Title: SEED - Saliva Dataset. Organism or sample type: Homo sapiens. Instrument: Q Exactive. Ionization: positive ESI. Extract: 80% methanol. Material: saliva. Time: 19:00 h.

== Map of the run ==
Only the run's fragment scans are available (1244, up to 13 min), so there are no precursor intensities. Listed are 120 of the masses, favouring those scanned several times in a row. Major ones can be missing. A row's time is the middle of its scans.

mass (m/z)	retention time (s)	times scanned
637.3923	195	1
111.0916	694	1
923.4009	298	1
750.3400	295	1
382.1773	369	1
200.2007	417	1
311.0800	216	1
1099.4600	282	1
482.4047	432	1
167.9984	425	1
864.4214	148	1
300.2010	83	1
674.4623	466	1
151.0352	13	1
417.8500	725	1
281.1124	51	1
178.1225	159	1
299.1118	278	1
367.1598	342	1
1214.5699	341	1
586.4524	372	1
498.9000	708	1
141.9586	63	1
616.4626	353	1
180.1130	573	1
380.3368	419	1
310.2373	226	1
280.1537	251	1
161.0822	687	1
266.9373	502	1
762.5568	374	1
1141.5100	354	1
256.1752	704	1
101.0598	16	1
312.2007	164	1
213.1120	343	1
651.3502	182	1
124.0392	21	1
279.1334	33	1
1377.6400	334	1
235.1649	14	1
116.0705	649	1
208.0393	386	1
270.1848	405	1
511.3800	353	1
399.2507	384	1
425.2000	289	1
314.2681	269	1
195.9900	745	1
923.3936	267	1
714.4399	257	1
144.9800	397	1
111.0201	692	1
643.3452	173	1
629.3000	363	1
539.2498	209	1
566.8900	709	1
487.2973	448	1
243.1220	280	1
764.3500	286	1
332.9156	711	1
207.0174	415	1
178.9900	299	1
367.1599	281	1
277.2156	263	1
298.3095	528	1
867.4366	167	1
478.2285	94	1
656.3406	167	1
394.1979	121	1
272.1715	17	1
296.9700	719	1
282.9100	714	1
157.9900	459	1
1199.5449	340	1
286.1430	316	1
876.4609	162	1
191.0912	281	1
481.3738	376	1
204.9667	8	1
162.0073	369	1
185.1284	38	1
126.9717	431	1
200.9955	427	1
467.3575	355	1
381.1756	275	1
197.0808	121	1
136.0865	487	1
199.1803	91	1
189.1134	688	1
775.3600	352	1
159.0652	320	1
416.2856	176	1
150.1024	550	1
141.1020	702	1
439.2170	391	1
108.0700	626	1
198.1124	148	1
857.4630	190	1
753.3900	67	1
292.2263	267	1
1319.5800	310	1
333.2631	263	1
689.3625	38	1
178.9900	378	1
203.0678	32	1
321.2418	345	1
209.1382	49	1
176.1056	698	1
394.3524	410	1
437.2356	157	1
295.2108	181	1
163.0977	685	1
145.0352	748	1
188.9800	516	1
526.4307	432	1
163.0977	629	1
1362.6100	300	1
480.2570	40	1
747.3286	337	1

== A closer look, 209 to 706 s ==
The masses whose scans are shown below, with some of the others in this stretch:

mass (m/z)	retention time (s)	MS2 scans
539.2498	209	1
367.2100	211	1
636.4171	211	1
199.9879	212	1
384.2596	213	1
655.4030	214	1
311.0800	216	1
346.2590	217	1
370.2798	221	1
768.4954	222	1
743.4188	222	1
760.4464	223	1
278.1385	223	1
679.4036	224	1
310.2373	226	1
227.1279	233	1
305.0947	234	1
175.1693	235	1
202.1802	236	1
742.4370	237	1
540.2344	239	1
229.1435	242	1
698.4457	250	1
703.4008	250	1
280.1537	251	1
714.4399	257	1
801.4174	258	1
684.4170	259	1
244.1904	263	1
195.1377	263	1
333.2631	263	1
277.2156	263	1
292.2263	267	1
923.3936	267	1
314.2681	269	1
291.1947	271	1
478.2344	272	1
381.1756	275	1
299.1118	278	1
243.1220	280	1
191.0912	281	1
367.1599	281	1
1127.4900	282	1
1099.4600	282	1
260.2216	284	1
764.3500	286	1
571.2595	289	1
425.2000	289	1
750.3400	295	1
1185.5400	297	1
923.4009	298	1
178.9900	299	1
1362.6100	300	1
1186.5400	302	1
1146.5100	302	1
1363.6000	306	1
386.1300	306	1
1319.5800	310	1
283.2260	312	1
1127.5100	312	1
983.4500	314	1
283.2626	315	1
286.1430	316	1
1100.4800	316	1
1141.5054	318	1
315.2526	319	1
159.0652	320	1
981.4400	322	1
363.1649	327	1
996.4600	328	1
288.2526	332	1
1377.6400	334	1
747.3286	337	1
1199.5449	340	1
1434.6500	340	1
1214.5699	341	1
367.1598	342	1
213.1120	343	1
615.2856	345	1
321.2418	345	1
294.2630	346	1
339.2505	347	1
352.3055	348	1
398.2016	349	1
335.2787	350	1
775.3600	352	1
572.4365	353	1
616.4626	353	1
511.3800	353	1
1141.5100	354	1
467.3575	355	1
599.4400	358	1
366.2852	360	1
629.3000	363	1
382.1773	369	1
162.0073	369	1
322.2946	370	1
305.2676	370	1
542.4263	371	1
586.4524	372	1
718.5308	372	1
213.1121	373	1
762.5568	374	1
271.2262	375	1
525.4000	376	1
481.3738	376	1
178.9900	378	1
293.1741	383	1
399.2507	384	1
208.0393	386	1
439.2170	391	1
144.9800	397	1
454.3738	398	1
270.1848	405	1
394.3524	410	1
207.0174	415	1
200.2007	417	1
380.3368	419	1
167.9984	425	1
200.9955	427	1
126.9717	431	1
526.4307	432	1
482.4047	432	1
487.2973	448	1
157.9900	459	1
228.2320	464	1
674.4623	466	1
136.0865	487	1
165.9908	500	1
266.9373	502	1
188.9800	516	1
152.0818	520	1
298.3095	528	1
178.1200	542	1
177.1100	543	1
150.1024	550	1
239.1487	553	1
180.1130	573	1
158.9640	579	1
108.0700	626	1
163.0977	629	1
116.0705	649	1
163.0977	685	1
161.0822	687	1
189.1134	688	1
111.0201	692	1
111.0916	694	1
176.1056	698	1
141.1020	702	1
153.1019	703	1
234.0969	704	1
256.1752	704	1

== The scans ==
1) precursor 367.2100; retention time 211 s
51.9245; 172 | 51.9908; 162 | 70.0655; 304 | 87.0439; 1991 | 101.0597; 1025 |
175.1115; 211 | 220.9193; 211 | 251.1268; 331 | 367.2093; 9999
By mass alone: 101.0597 C5H9O2+, 87.0439 C4H7O2+, 70.0655 C4H8N+.

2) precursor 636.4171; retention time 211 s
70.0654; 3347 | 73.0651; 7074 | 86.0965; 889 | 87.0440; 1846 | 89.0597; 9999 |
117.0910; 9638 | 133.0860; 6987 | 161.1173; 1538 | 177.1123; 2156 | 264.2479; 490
Ion formula C28H62NO14+; adduct and structure open. Confidence 0.91. Class: Organooxygen compounds.
Peaks:
  177.1123 C8H17O4+
  161.1173 C8H17O3+
  133.0860 C6H13O3+
  117.0910 C6H13O2+
  89.0597 C4H9O2+
  87.0440 C4H7O2+
  73.0651 C4H9O+

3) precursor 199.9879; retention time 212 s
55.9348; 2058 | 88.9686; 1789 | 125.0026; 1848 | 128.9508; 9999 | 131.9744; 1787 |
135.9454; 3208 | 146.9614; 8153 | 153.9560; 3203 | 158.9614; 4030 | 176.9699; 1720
Reads as inorganic or metal-containing ion. Confidence 0.80.

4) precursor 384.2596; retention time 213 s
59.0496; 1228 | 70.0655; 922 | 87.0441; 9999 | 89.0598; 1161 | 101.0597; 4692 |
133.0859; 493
Ion C17H38NO8+, likely [M+NH4]+ of C17H34O8; structure open. Confidence 0.98.
Peaks:
  133.0859 C6H13O3+
  101.0597 C5H9O2+
  89.0598 C4H9O2+
  87.0441 C4H7O2+
  59.0496 C3H7O+
Candidates for C17H34O8 [M+NH4]+, with the chance of each:
  CC(=O)OCCOCCOCCOCCOCCOCCOC(C)C 0.18
  none of these 0.82

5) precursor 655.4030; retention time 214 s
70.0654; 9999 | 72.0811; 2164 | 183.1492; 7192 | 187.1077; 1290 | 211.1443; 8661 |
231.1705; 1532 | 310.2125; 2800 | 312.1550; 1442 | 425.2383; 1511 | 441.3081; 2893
Ion C31H55N6O9+, likely [M+H]+ of C31H54N6O9; structure open. Confidence 1.00.
Peaks:
  441.3081 C22H41N4O5+
  425.2383 C20H33N4O6+
  312.1550 C14H22N3O5+
  310.2125 C16H28N3O3+
  231.1705 C11H23N2O3+
  211.1443 C11H19N2O2+
  187.1077 C8H15N2O3+
  183.1492 C10H19N2O+
  72.0811 C4H10N+
  70.0654 C4H8N+

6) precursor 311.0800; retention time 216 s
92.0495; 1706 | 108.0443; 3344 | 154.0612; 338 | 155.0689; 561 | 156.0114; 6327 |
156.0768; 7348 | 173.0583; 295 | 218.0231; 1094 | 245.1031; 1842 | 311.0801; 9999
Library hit: Sulfadimethoxine; C12H14N4O4S; [M+H]+; COc1cc(NS(=O)(=O)c2ccc(N)cc2)nc(OC)n1. Alternative with the same formula: Sulfadoxine (COc1ncnc(NS(=O)(=O)c2ccc(N)cc2)c1OC).
Peaks:
  311.0801 C12H15N4O4S+ precursor
  245.1031 C12H13N4O2+
  218.0231 C6H8N3O4S+
  156.0768 C6H10N3O2+
  156.0114 C6H6NO2S+
  154.0612 C6H8N3O2+
  108.0443 C6H6NO+
  92.0495 C6H6N+

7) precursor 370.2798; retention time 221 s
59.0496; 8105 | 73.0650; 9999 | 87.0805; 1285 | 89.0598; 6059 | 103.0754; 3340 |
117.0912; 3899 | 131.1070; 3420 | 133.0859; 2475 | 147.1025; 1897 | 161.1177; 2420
Ion C17H40NO7+, likely [M+NH4]+ of C17H36O7; structure open. Confidence 0.99.
Peaks:
  161.1177 C8H17O3+
  147.1025 C7H15O3+
  133.0859 C6H13O3+
  131.1070 C7H15O2+
  117.0912 C6H13O2+
  103.0754 C5H11O2+
  89.0598 C4H9O2+
  87.0805 C5H11O+
  73.0650 C4H9O+
  59.0496 C3H7O+
Candidates for C17H36O7 [M+NH4]+, with the chance of each:
  CCCOCCOCCOCCOCCOCCOCCOCC 0.13
  none of these 0.87

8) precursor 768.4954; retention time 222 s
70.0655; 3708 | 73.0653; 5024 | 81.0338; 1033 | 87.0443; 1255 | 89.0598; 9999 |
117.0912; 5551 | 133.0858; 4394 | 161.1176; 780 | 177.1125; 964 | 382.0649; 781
By mass alone: 161.1176 C8H17O3+, 133.0858 C6H13O3+, 117.0912 C6H13O2+, 89.0598 C4H9O2+, 87.0443 C4H7O2+, 81.0338 C5H5O+, 73.0653 C4H9O+, 70.0655 C4H8N+.

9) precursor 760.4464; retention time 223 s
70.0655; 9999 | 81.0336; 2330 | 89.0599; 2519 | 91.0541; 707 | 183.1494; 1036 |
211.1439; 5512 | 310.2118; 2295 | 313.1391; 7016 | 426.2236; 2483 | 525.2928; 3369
By mass alone: 91.0541 C7H7+, 89.0599 C4H9O2+, 81.0336 C5H5O+, 70.0655 C4H8N+.

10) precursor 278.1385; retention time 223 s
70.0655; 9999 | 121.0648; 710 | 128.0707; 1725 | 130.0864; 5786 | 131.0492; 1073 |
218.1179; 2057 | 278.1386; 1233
Ion C15H20NO4+, likely [M+H]+ of C15H19NO4; structure open. Confidence 0.99. Class: Carboxylic acids and derivatives.
Peaks:
  278.1386 C15H20NO4+ precursor
  218.1179 C13H16NO2+
  131.0492 C9H7O+
  130.0864 C6H12NO2+
  128.0707 C6H10NO2+
  121.0648 C8H9O+
  70.0655 C4H8N+
Candidates for C15H19NO4 [M+H]+, with the chance of each:
  COC(=O)C1CCCN1C(=O)C(O)Cc1ccccc1 (in silico) 0.21
  none of these 0.79

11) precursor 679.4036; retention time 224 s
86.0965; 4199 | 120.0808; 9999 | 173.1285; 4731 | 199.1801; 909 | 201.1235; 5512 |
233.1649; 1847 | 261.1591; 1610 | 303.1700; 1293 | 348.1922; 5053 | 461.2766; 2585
Ion C33H55N6O9+, likely [M+H]+ of C33H54N6O9; structure open. Confidence 0.99. Class: Polypeptides.
Peaks:
  348.1922 C18H26N3O4+
  303.1700 C17H23N2O3+
  261.1591 C15H21N2O2+
  233.1649 C14H21N2O+
  201.1235 C9H17N2O3+
  199.1801 C11H23N2O+
  173.1285 C8H17N2O2+
  120.0808 C8H10N+
  86.0965 C5H12N+

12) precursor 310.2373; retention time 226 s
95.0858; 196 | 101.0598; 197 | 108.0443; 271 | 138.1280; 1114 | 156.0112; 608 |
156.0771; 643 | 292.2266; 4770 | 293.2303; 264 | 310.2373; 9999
Ion formula C18H32NO3+; adduct and structure open. Confidence 0.99.
Peaks:
  310.2373 C18H32NO3+ precursor
  292.2266 C18H30NO2+
  138.1280 C9H16N+
  108.0443 C6H6NO+
  101.0598 C5H9O2+
  95.0858 C7H11+

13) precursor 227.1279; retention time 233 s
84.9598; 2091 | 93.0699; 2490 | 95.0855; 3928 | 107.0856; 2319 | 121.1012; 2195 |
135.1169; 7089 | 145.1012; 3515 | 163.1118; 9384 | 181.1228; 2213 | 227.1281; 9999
Ion formula C12H19O4+; adduct and structure open. Confidence 1.00.
Peaks:
  227.1281 C12H19O4+ precursor
  181.1228 C11H17O2+
  163.1118 C11H15O+
  145.1012 C11H13+
  135.1169 C10H15+
  121.1012 C9H13+
  107.0856 C8H11+
  95.0855 C7H11+
  93.0699 C7H9+

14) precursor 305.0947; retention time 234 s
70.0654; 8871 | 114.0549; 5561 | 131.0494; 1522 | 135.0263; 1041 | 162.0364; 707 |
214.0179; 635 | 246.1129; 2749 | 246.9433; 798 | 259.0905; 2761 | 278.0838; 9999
Losses from the precursor: HCN to 278.0838, CH2O2 to 259.0905. Formula candidates: C15H17N2O3S+ 0.86. The first would be C15H16N2O3S as [M+H]+. If C15H17N2O3S+: peaks explained: 278.0838 C14H16NO3S+, 259.0905 C14H15N2OS+, 246.1129 C14H16NO3+, 162.0364 C9H8NS+, 135.0263 C8H7S+, 131.0494 C9H7O+, 114.0549 C5H8NO2+, 70.0654 C4H8N+.

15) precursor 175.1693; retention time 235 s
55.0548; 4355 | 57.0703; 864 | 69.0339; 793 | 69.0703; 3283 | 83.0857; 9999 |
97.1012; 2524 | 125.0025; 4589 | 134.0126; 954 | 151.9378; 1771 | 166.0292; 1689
Ion C10H23O2+, likely [M+H]+ of C10H22O2; structure open. Confidence 0.98. Class: Fatty Acyls.
Peaks:
  97.1012 C7H13+
  83.0857 C6H11+
  69.0703 C5H9+
  57.0703 C4H9+
  55.0548 C4H7+
Candidates for C10H22O2 [M+H]+, with the chance of each:
  1,10-Decanediol, OCCCCCCCCCCO 0.07
  3,7-dimethyloctane-1,7-diol, CC(CCO)CCCC(C)(C)O 0.04
  none of these 0.89

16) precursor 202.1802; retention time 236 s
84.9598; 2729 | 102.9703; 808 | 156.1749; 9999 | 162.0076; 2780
Ion C11H24NO2+, likely [M+H]+ of C11H23NO2; structure open. Confidence 0.99. Class: Carboxylic acids and derivatives.
Peaks:
  156.1749 C10H22N+
Candidates for C11H23NO2 [M+H]+, with the chance of each:
  2-aminoundecanoic acid, CCCCCCCCCC(N)C(=O)O 0.45
  CC(C)CCCCCCC(N)C(=O)O (in silico) 0.07
  none of these 0.48

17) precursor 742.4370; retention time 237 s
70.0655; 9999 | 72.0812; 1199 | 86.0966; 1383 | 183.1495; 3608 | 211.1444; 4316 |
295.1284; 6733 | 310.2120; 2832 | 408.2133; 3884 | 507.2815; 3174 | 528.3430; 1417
By mass alone: 86.0966 C5H12N+, 72.0812 C4H10N+, 70.0655 C4H8N+.

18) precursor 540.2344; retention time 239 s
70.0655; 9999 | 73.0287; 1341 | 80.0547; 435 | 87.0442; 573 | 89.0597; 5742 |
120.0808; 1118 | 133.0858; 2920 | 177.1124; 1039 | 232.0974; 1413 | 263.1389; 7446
By mass alone: 133.0858 C6H13O3+, 120.0808 C8H10N+, 89.0597 C4H9O2+, 87.0442 C4H7O2+, 73.0287 C3H5O2+, 70.0655 C4H8N+. Formula candidates: C28H34N3O8+ 0.14.

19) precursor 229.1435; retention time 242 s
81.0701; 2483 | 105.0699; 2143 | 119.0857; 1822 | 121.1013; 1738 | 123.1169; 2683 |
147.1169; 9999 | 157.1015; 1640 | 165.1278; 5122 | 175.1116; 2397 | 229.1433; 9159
C12H20O4, [M+H]+: FA 12:2;O2 or an isomer (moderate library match).
Peaks:
  229.1433 C12H21O4+ precursor
  175.1116 C12H15O+
  165.1278 C11H17O+
  157.1015 C12H13+
  147.1169 C11H15+
  123.1169 C9H15+
  121.1013 C9H13+
  119.0857 C9H11+
  105.0699 C8H9+
  81.0701 C6H9+

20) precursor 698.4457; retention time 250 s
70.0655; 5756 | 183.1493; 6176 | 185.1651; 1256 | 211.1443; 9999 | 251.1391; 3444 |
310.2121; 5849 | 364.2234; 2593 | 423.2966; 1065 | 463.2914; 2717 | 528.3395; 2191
Ion C33H60N7O9+, likely [M+H]+ of C33H59N7O9; structure open. Confidence 0.88.
Peaks:
  528.3395 C25H46N5O7+
  310.2121 C16H28N3O3+
  251.1391 C13H19N2O3+
  211.1443 C11H19N2O2+
  185.1651 C10H21N2O+
  183.1493 C10H19N2O+
  70.0655 C4H8N+

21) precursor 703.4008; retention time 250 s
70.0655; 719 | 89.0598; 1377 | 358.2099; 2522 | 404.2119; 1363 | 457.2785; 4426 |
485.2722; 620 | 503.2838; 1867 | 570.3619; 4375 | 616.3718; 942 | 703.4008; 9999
Ion formula C33H56N6NaO9+; adduct and structure open. Another ion of the same compound would help confirm this. Confidence 0.95.
Peaks:
  703.4008 C33H56N6NaO9+ precursor
  616.3718 C32H50N5O7+
  404.2119 C14H31N5NaO7+
  70.0655 C4H8N+

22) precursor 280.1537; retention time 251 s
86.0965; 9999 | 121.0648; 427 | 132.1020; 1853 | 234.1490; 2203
Ion formula C15H22NO4+; adduct and structure open. Confidence 1.00.
Peaks:
  234.1490 C14H20NO2+
  132.1020 C6H14NO2+
  121.0648 C8H9O+
  86.0965 C5H12N+

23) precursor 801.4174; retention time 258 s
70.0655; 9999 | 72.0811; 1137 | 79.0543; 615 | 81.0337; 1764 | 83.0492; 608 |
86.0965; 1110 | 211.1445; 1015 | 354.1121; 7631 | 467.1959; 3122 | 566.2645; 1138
By mass alone: 86.0965 C5H12N+, 83.0492 C5H7O+, 81.0337 C5H5O+, 79.0543 C6H7+, 72.0811 C4H10N+, 70.0655 C4H8N+.

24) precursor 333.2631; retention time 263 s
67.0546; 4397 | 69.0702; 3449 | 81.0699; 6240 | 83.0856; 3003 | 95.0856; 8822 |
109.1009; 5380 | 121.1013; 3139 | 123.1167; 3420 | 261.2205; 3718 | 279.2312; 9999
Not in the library, but it fragments like 13,14-dihydro Prostaglandin F1-alpha (CCCCCC(O)CCC1C(O)CC(O)C1CCCCCCC(=O)O) offset by -26.0157 = -C2H2. 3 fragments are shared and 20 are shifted. That gives C18H36O5 ([M+H]+). Reads as C2H2 fewer. The scaffold is a hypothesis.
Peaks:
  279.2312 C18H31O2+
  261.2205 C18H29O+
  123.1167 C9H15+
  121.1013 C9H13+
  109.1009 C8H13+
  95.0856 C7H11+
  83.0856 C6H11+
  81.0699 C6H9+
  69.0702 C5H9+
  67.0546 C5H7+

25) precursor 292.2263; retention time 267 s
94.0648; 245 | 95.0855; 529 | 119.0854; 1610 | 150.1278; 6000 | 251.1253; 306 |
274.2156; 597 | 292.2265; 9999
Best ion formula, uncertain: C18H30NO2+. Confidence 0.73.
Peaks:
  292.2265 C18H30NO2+ precursor
  274.2156 C18H28NO+
  150.1278 C10H16N+
  119.0854 C9H11+
  95.0855 C7H11+
  94.0648 C6H8N+

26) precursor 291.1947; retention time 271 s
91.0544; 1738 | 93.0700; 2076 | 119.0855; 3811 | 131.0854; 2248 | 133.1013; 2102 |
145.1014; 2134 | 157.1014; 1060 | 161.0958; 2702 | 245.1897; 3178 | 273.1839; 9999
Level 3: related to the [M+H-H2O]+ ion of Prostaglandin A1, CCCCCC(O)C=CC1C=CC(=O)C1CCCCCCC(=O)O, with -C2H4 (-28.0313 Da). (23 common, 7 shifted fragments) That gives C18H27O3+. The scaffold is a hypothesis.
Peaks:
  273.1839 C18H25O2+
  245.1897 C17H25O+
  161.0958 C11H13O+
  157.1014 C12H13+
  145.1014 C11H13+
  133.1013 C10H13+
  131.0854 C10H11+
  119.0855 C9H11+
  93.0700 C7H9+
  91.0544 C7H7+

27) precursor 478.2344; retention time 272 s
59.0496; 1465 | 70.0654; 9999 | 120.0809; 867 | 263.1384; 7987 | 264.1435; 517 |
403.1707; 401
By mass alone: 120.0809 C8H10N+, 70.0654 C4H8N+, 59.0496 C3H7O+.

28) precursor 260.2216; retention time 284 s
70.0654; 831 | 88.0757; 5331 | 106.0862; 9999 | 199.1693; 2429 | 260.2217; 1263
Likely N,N-bis(2-hydroxyethyl)decanamide, CCCCCCCCCC(=O)N(CCO)CCO (C14H29NO3, [M+H]+). Confidence 0.77. Class: Fatty Acyls.
Peaks:
  260.2217 C14H30NO3+ precursor
  199.1693 C12H23O2+
  106.0862 C4H12NO2+ from *N(CCO)CCO
  88.0757 C4H10NO+
  70.0654 C4H8N+
Candidates for C14H29NO3 [M+H]+, with the chance of each:
  N,N-bis(2-hydroxyethyl)decanamide, CCCCCCCCCC(=O)N(CCO)CCO 0.77
  none of these 0.23

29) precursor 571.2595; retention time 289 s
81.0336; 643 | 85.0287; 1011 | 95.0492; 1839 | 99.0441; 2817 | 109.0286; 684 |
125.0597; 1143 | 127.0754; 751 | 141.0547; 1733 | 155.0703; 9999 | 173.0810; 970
Best ion formula, uncertain: C24H43O15+. Confidence 0.82.
Peaks:
  173.0810 C8H13O4+
  155.0703 C8H11O3+
  141.0547 C7H9O3+
  127.0754 C7H11O2+
  125.0597 C7H9O2+
  109.0286 C6H5O2+
  99.0441 C5H7O2+
  95.0492 C6H7O+
  85.0287 C4H5O2+
  81.0336 C5H5O+

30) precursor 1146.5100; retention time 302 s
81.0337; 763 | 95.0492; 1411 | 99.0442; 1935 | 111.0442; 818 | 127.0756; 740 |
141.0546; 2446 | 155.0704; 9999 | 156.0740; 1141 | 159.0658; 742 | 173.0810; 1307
By mass alone: 155.0704 C8H11O3+, 141.0546 C7H9O3+, 127.0756 C7H11O2+, 111.0442 C6H7O2+, 99.0442 C5H7O2+, 95.0492 C6H7O+, 81.0337 C5H5O+.

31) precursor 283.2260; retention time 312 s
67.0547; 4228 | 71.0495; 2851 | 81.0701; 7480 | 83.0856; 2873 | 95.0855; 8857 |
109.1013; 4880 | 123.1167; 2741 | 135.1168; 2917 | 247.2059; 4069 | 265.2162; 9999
Ion formula C17H31O3+; adduct and structure open. Confidence 0.98.
Peaks:
  265.2162 C17H29O2+
  247.2059 C17H27O+
  135.1168 C10H15+
  123.1167 C9H15+
  109.1013 C8H13+
  95.0855 C7H11+
  83.0856 C6H11+
  81.0701 C6H9+
  71.0495 C4H7O+
  67.0547 C5H7+

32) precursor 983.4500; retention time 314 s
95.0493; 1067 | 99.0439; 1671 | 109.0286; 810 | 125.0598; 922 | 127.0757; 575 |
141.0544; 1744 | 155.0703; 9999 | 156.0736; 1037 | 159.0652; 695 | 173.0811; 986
By mass alone: 155.0703 C8H11O3+, 127.0757 C7H11O2+, 125.0598 C7H9O2+, 109.0286 C6H5O2+, 99.0439 C5H7O2+, 95.0493 C6H7O+.

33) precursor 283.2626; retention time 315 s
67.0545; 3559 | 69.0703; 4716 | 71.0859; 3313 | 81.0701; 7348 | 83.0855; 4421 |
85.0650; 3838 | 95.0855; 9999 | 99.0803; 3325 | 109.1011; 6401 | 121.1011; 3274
Ion C18H35O2+, likely [M+H]+ of C18H34O2; structure open. Confidence 0.79.
Peaks:
  121.1011 C9H13+
  109.1011 C8H13+
  99.0803 C6H11O+
  95.0855 C7H11+
  85.0650 C5H9O+
  83.0855 C6H11+
  81.0701 C6H9+
  71.0859 C5H11+
  69.0703 C5H9+
  67.0545 C5H7+

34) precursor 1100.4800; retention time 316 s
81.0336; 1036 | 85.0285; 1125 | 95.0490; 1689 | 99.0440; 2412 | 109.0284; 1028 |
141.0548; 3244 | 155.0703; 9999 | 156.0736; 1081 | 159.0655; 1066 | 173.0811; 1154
By mass alone: 155.0703 C8H11O3+, 141.0548 C7H9O3+, 109.0284 C6H5O2+, 99.0440 C5H7O2+, 85.0285 C4H5O2+, 81.0336 C5H5O+.

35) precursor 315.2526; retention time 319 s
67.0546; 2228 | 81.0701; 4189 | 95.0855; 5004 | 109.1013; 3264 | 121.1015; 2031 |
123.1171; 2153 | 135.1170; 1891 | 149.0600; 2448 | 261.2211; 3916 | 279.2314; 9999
Ion C18H35O4+, likely [M+H]+ of C18H34O4; structure open. Confidence 0.80.
Peaks:
  279.2314 C18H31O2+
  261.2211 C18H29O+
  135.1170 C10H15+
  123.1171 C9H15+
  121.1015 C9H13+
  109.1013 C8H13+
  95.0855 C7H11+
  81.0701 C6H9+
  67.0546 C5H7+
Candidates for C18H34O4 [M+H]+, with the chance of each:
  18-hydroxy-(9,10)-epoxy-octadecanoate, O=C(O)CCCCCCCC1OC1CCCCCCCCO 0.10
  none of these 0.90

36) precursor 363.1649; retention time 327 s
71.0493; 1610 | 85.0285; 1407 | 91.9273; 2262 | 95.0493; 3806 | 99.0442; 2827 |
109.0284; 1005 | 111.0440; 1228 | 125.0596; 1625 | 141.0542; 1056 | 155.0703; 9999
Ion formula C16H27O9+; adduct and structure open. Confidence 0.98.
Peaks:
  155.0703 C8H11O3+
  141.0542 C7H9O3+
  125.0596 C7H9O2+
  111.0440 C6H7O2+
  109.0284 C6H5O2+
  99.0442 C5H7O2+
  95.0493 C6H7O+
  85.0285 C4H5O2+
  71.0493 C4H7O+

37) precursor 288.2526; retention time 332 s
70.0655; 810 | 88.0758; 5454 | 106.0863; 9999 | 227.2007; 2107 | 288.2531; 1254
[M+H]+ of Lauryl diethanolamide (C16H33NO3); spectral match. CCCCCCCCCCCC(=O)N(CCO)CCO Branching and double-bond position are not determined by this spectrum.
Peaks:
  288.2531 C16H34NO3+ precursor
  227.2007 C14H27O2+
  106.0863 C4H12NO2+
  88.0758 C4H10NO+
  70.0655 C4H8N+

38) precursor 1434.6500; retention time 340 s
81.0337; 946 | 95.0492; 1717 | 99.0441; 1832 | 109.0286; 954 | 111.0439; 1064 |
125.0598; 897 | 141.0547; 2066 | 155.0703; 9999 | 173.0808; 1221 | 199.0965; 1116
By mass alone: 155.0703 C8H11O3+, 141.0547 C7H9O3+, 125.0598 C7H9O2+, 111.0439 C6H7O2+, 109.0286 C6H5O2+, 99.0441 C5H7O2+, 95.0492 C6H7O+, 81.0337 C5H5O+.

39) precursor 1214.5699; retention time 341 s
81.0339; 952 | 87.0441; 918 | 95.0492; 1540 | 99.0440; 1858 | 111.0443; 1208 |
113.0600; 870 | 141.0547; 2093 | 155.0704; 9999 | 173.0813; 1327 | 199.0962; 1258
By mass alone: 155.0704 C8H11O3+, 141.0547 C7H9O3+, 113.0600 C6H9O2+, 111.0443 C6H7O2+, 99.0440 C5H7O2+, 95.0492 C6H7O+, 87.0441 C4H7O2+, 81.0339 C5H5O+.

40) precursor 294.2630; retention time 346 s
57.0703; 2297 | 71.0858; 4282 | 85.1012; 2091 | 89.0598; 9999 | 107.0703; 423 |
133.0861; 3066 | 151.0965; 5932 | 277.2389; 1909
Ion C15H36NO4+, likely [M+NH4]+ of C15H32O4; structure open. Confidence 0.97. Class: Organooxygen compounds.
Peaks:
  151.0965 C6H15O4+
  107.0703 C4H11O3+
  85.1012 C6H13+
  71.0858 C5H11+
  57.0703 C4H9+
Candidates for C15H32O4 [M+NH4]+, with the chance of each:
  2-[2-(2-nonoxyethoxy)ethoxy]ethanol, CCCCCCCCCOCCOCCOCCO 0.49
  2-[2-[2-(7-methyloctoxy)ethoxy]ethoxy]ethanol, CC(C)CCCCCCOCCOCCOCCO 0.04
  2-[2-[2-(6-methyloctoxy)ethoxy]ethoxy]ethanol, CCC(C)CCCCCOCCOCCOCCO 0.04
  none of these 0.43

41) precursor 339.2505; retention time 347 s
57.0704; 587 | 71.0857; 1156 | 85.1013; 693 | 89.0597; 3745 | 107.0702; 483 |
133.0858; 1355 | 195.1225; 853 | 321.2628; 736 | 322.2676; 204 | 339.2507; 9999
Ion C18H36NaO4+, likely [M+Na]+ of C18H36O4; structure open. Confidence 0.97.
Peaks:
  339.2507 C18H36NaO4+ precursor
  107.0702 C4H11O3+
  85.1013 C6H13+
  71.0857 C5H11+
  57.0704 C4H9+

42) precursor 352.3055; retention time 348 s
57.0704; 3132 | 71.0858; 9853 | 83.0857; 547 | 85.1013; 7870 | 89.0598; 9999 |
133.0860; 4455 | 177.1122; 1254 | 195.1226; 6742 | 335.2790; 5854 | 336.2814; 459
[M+NH4]+ of C18H38O5; a weak lead is 2-[2-[2-(2-decoxyethoxy)ethoxy]ethoxy]ethanol, CCCCCCCCCCOCCOCCOCCOCCO or something close to it. Confidence 0.57.
Peaks:
  335.2790 C18H39O5+
  195.1226 C8H19O5+
  85.1013 C6H13+
  83.0857 C6H11+
  71.0858 C5H11+
  57.0704 C4H9+

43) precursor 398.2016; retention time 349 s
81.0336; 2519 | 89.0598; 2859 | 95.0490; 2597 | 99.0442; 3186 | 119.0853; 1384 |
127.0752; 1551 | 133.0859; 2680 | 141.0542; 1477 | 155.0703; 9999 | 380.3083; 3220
Ion formula C16H32NO10+; adduct and structure open. Another ion of the same compound would help confirm this. Confidence 0.90.
Peaks:
  155.0703 C8H11O3+
  141.0542 C7H9O3+
  133.0859 C6H13O3+
  127.0752 C7H11O2+
  119.0853 C9H11+
  99.0442 C5H7O2+
  95.0490 C6H7O+
  89.0598 C4H9O2+
  81.0336 C5H5O+

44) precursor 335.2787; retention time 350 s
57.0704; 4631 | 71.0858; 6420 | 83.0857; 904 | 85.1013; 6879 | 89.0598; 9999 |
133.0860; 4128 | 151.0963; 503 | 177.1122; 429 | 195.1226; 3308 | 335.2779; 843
Comes out with scan 42, and the two masses fit one molecule, C18H38O5, as [M+NH4]+ there and [M+H]+ here. The ion is then C18H39O5+.
Peaks:
  335.2779 C18H39O5+ precursor
  195.1226 C8H19O5+
  151.0963 C6H15O4+
  85.1013 C6H13+
  83.0857 C6H11+
  71.0858 C5H11+
  57.0704 C4H9+

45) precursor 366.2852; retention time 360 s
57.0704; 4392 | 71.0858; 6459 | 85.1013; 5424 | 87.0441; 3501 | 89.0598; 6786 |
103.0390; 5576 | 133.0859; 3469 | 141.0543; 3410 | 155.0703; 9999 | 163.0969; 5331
Ion C18H40NO6+, likely [M+NH4]+ of C18H36O6; structure open. Confidence 0.83.
Peaks:
  163.0969 C7H15O4+
  155.0703 C8H11O3+
  141.0543 C7H9O3+
  133.0859 C6H13O3+
  103.0390 C4H7O3+
  89.0598 C4H9O2+
  87.0441 C4H7O2+
  85.1013 C6H13+
  71.0858 C5H11+
  57.0704 C4H9+

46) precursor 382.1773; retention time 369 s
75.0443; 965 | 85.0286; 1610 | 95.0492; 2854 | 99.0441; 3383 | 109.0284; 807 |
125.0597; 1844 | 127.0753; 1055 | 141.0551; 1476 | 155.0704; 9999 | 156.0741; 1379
Ion formula C16H29O10+; adduct and structure open. The selected precursor is its M+1 isotope peak. Confidence 0.94.

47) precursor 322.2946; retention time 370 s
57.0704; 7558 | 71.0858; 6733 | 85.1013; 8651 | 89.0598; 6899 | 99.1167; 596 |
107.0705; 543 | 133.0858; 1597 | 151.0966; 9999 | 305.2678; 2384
Likely 2-[2-(2-undecoxyethoxy)ethoxy]ethanol, CCCCCCCCCCCOCCOCCOCCO or a close isomer (C17H36O4, [M+NH4]+). Confidence 0.72. Class: Organooxygen compounds.
Peaks:
  305.2678 C17H37O4+
  151.0966 C6H15O4+
  107.0705 C4H11O3+
  99.1167 C7H15+
  85.1013 C6H13+
  71.0858 C5H11+
  57.0704 C4H9+

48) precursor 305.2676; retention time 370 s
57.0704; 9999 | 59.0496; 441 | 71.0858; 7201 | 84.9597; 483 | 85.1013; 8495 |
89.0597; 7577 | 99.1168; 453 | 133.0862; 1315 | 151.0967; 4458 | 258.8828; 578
Elutes with scan 47, and together they fit one molecule, C17H36O4, as [M+NH4]+ there and [M+H]+ here. The ion is then C17H37O4+.
Peaks:
  151.0967 C6H15O4+
  99.1168 C7H15+
  85.1013 C6H13+
  71.0858 C5H11+
  59.0496 C3H7O+
  57.0704 C4H9+

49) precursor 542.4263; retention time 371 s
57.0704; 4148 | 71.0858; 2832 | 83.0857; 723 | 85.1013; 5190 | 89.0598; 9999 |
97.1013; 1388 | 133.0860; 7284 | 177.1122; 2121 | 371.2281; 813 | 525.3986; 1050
[M+NH4]+ of C27H56O9; a weak lead is CCCCCCCCCCCOCCOCCOCCOCCOCCOCCOCCOCCO or something close to it. Confidence 0.61. Class: Organooxygen compounds.
Peaks:
  525.3986 C27H57O9+
  371.2281 C16H35O9+
  177.1122 C8H17O4+
  133.0860 C6H13O3+
  97.1013 C7H13+
  89.0598 C4H9O2+
  85.1013 C6H13+
  83.0857 C6H11+
  71.0858 C5H11+
  57.0704 C4H9+

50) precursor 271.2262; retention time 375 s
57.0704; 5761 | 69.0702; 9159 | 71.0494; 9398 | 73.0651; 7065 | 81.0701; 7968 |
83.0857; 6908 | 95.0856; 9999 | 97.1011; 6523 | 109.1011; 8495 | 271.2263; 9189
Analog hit: FA 18:2;O | [M+H]+ | delta -26.0157 | -C2H2. 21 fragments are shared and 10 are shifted. Likely C16H30O3, observed as [M+H]+. The link is tentative.
Peaks:
  271.2263 C16H31O3+ precursor
  109.1011 C8H13+
  97.1011 C7H13+
  95.0856 C7H11+
  83.0857 C6H11+
  81.0701 C6H9+
  73.0651 C4H9O+
  71.0494 C4H7O+
  69.0702 C5H9+
  57.0704 C4H9+

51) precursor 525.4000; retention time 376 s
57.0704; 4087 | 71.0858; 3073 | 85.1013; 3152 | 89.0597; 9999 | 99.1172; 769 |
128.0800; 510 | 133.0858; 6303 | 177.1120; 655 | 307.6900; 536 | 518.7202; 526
Appears at about the same time as scan 49, and together they fit one molecule, C27H56O9, as [M+NH4]+ there and [M+H]+ here. That would make the ion C27H57O9+.
Peaks:
  177.1120 C8H17O4+
  133.0858 C6H13O3+
  99.1172 C7H15+
  89.0597 C4H9O2+
  85.1013 C6H13+
  71.0858 C5H11+
  57.0704 C4H9+

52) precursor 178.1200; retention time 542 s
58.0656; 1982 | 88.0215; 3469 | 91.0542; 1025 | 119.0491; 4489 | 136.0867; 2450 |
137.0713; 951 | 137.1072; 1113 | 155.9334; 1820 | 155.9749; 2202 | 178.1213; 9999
Ion C11H16NO+, likely [M+H]+ of C11H15NO; structure open.

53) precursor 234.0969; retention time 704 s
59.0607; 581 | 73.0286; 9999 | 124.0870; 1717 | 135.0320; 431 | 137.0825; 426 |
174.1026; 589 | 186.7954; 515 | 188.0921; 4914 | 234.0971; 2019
Ion formula C9H16NO6+; adduct and structure open. Confidence 0.99. Class: Carboxylic acids and derivatives.
Peaks:
  234.0971 C9H16NO6+ precursor
  188.0921 C8H14NO4+
  73.0286 C3H5O2+
Candidates for C9H15NO6 [M+H]+, with the chance of each:
  2-[bis(2-formyloxyethyl)amino]ethyl formate, O=COCCN(CCOC=O)CCOC=O 0.42
  3-[bis(2-formyloxyethyl)amino]propanoic acid, O=COCCN(CCOC=O)CCC(=O)O 0.05
  3-[bis(2-carboxyethyl)amino]propanoic acid, O=C(O)CCN(CCC(=O)O)CCC(=O)O 0.04
  none of these 0.49

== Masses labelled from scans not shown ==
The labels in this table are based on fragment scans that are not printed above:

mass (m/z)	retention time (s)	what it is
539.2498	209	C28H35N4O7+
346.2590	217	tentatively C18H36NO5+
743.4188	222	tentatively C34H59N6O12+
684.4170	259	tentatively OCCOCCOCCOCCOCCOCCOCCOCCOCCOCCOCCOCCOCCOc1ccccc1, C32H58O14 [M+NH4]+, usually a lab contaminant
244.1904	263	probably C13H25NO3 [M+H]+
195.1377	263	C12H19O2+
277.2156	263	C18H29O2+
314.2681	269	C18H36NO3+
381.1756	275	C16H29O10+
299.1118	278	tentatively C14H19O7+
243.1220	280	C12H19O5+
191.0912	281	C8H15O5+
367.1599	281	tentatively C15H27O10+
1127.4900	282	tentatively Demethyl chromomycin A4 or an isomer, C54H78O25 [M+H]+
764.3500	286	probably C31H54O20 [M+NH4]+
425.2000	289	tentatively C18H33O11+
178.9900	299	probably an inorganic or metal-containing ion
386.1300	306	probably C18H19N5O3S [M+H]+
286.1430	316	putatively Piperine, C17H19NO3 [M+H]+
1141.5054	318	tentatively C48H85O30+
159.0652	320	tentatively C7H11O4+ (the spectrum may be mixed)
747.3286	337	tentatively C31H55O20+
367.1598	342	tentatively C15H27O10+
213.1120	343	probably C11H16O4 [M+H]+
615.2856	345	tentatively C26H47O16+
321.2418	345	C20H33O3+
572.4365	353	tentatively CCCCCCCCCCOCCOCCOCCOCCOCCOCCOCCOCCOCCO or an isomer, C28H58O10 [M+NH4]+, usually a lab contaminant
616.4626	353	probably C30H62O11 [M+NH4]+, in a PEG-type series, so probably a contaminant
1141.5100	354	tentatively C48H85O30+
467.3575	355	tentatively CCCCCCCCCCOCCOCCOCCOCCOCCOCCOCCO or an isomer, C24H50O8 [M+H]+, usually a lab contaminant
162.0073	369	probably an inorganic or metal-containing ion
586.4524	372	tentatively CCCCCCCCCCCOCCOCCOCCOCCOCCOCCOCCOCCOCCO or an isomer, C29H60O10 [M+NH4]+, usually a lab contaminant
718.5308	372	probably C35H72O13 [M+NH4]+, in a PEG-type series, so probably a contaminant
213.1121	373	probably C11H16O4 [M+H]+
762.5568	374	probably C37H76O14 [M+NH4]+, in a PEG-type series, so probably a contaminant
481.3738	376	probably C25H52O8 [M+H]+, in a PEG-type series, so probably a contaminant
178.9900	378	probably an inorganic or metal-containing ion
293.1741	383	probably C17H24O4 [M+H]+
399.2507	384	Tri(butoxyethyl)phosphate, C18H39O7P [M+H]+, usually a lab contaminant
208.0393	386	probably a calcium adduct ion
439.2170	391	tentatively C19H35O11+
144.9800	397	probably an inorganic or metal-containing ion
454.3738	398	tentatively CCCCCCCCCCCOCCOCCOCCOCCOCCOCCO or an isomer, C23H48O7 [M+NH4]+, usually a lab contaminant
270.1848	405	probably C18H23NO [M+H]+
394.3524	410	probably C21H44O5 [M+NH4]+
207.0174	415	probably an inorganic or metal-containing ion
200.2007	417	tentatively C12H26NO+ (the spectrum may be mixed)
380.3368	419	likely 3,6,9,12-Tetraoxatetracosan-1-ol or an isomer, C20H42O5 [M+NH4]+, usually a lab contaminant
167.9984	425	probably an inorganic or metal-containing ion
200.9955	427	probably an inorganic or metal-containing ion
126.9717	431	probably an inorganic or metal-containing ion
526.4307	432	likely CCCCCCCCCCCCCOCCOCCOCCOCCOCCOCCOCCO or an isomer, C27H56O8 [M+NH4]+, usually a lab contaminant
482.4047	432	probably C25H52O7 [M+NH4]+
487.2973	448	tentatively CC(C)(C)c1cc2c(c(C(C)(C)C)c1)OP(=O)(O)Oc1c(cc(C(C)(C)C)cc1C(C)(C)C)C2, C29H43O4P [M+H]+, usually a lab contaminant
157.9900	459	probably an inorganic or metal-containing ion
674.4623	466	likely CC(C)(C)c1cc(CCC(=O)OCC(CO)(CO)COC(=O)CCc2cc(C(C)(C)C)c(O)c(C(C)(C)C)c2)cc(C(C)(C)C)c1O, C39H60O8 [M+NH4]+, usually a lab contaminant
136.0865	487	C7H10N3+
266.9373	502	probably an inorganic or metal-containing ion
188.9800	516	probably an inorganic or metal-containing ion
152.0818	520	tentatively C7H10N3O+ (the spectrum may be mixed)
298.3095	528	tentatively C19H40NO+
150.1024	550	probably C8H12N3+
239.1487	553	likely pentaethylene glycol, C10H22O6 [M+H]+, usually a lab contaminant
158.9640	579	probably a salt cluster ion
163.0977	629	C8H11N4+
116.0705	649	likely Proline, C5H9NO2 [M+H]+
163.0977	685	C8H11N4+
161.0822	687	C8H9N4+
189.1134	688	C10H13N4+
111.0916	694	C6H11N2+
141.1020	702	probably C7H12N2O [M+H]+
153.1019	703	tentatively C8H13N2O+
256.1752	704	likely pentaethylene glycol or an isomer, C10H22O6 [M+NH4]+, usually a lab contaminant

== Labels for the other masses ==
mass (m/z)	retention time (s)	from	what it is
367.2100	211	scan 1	unknown
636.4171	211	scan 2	C28H62NO14+
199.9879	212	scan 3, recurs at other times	probably an inorganic or metal-containing ion (perhaps background, or a peak's tail)
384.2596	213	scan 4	probably C17H34O8 [M+NH4]+
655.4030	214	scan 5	probably C31H54N6O9 [M+H]+
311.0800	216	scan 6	putatively Sulfadimethoxine or an isomer, C12H14N4O4S [M+H]+, often an added standard
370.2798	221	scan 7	probably C17H36O7 [M+NH4]+
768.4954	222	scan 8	unknown
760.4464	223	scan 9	unknown
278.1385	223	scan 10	probably C15H19NO4 [M+H]+
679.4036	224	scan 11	probably C33H54N6O9 [M+H]+
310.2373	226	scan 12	C18H32NO3+
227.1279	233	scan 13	C12H19O4+
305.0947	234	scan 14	unknown
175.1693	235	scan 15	probably C10H22O2 [M+H]+
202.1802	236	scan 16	probably C11H23NO2 [M+H]+
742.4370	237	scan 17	unknown
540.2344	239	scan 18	unknown
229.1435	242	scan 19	tentatively FA 12:2;O2 or an isomer, C12H20O4 [M+H]+
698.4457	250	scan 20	probably C33H59N7O9 [M+H]+
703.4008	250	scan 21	probably C33H56N6NaO9+
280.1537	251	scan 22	C15H22NO4+
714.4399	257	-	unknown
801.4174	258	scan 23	unknown
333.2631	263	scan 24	probably C18H36O5 [M+H]+
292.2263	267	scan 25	tentatively C18H30NO2+
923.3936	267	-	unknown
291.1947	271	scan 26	C18H27O3+
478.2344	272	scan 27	unknown
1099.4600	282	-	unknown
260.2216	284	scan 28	likely N,N-bis(2-hydroxyethyl)decanamide, C14H29NO3 [M+H]+, usually a lab contaminant
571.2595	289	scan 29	tentatively C24H43O15+
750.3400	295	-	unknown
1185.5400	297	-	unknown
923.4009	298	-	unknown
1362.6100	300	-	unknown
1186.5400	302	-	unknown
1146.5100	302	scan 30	unknown
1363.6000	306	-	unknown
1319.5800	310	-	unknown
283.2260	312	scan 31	C17H31O3+
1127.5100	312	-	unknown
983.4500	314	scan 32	unknown
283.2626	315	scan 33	probably C18H34O2 [M+H]+
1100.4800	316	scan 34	unknown
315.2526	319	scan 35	probably C18H34O4 [M+H]+
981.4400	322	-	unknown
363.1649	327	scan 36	C16H27O9+
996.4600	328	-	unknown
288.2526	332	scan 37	putatively Lauryl diethanolamide or an isomer, C16H33NO3 [M+H]+, usually a lab contaminant
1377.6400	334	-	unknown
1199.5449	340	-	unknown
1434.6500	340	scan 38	unknown
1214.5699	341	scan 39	unknown
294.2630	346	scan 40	probably C15H32O4 [M+NH4]+
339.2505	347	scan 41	probably C18H36O4 [M+Na]+
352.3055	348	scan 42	tentatively 2-[2-[2-(2-decoxyethoxy)ethoxy]ethoxy]ethanol or an isomer, C18H38O5 [M+NH4]+, usually a lab contaminant
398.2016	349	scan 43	probably C16H32NO10+
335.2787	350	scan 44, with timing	probably [M+H]+ of the molecule that gives 352.3055 (C18H38O5), usually a lab contaminant
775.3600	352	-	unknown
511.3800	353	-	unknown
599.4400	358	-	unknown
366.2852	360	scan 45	probably C18H36O6 [M+NH4]+
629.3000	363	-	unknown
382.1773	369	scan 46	perhaps an isotope peak of C16H29O10+
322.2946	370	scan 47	likely 2-[2-(2-undecoxyethoxy)ethoxy]ethanol or an isomer, C17H36O4 [M+NH4]+, usually a lab contaminant
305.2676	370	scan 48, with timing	probably [M+H]+ of the molecule that gives 322.2946 (likely 2-[2-(2-undecoxyethoxy)ethoxy]ethanol or an isomer), usually a lab contaminant
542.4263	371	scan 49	tentatively CCCCCCCCCCCOCCOCCOCCOCCOCCOCCOCCOCCO or an isomer, C27H56O9 [M+NH4]+, usually a lab contaminant
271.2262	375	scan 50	probably C16H30O3 [M+H]+
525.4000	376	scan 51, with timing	probably [M+H]+ of the molecule that gives 542.4263 (tentatively CCCCCCCCCCCOCCOCCOCCOCCOCCOCCOCCOCCO or an isomer), usually a lab contaminant
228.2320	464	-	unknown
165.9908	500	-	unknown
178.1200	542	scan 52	probably C11H15NO [M+H]+
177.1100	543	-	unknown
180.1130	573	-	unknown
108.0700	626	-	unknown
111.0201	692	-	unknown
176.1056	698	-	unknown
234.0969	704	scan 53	C9H16NO6+

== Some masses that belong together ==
- At 348 s, 2 masses probably come from one molecule, tentatively 2-[2-[2-(2-decoxyethoxy)ethoxy]ethoxy]ethanol or an isomer (C18H38O5), usually a lab contaminant: 352.3055 [M+NH4]+ and 335.2787 [M+H]+.
- At 370 s, 2 masses probably come from one molecule, likely 2-[2-(2-undecoxyethoxy)ethoxy]ethanol or an isomer (C17H36O4), usually a lab contaminant: 322.2946 [M+NH4]+ and 305.2676 [M+H]+.
- At 371 s, 2 masses probably come from one molecule, tentatively CCCCCCCCCCCOCCOCCOCCOCCOCCOCCOCCOCCO or an isomer (C27H56O9), usually a lab contaminant: 542.4263 [M+NH4]+ and 525.4000 [M+H]+.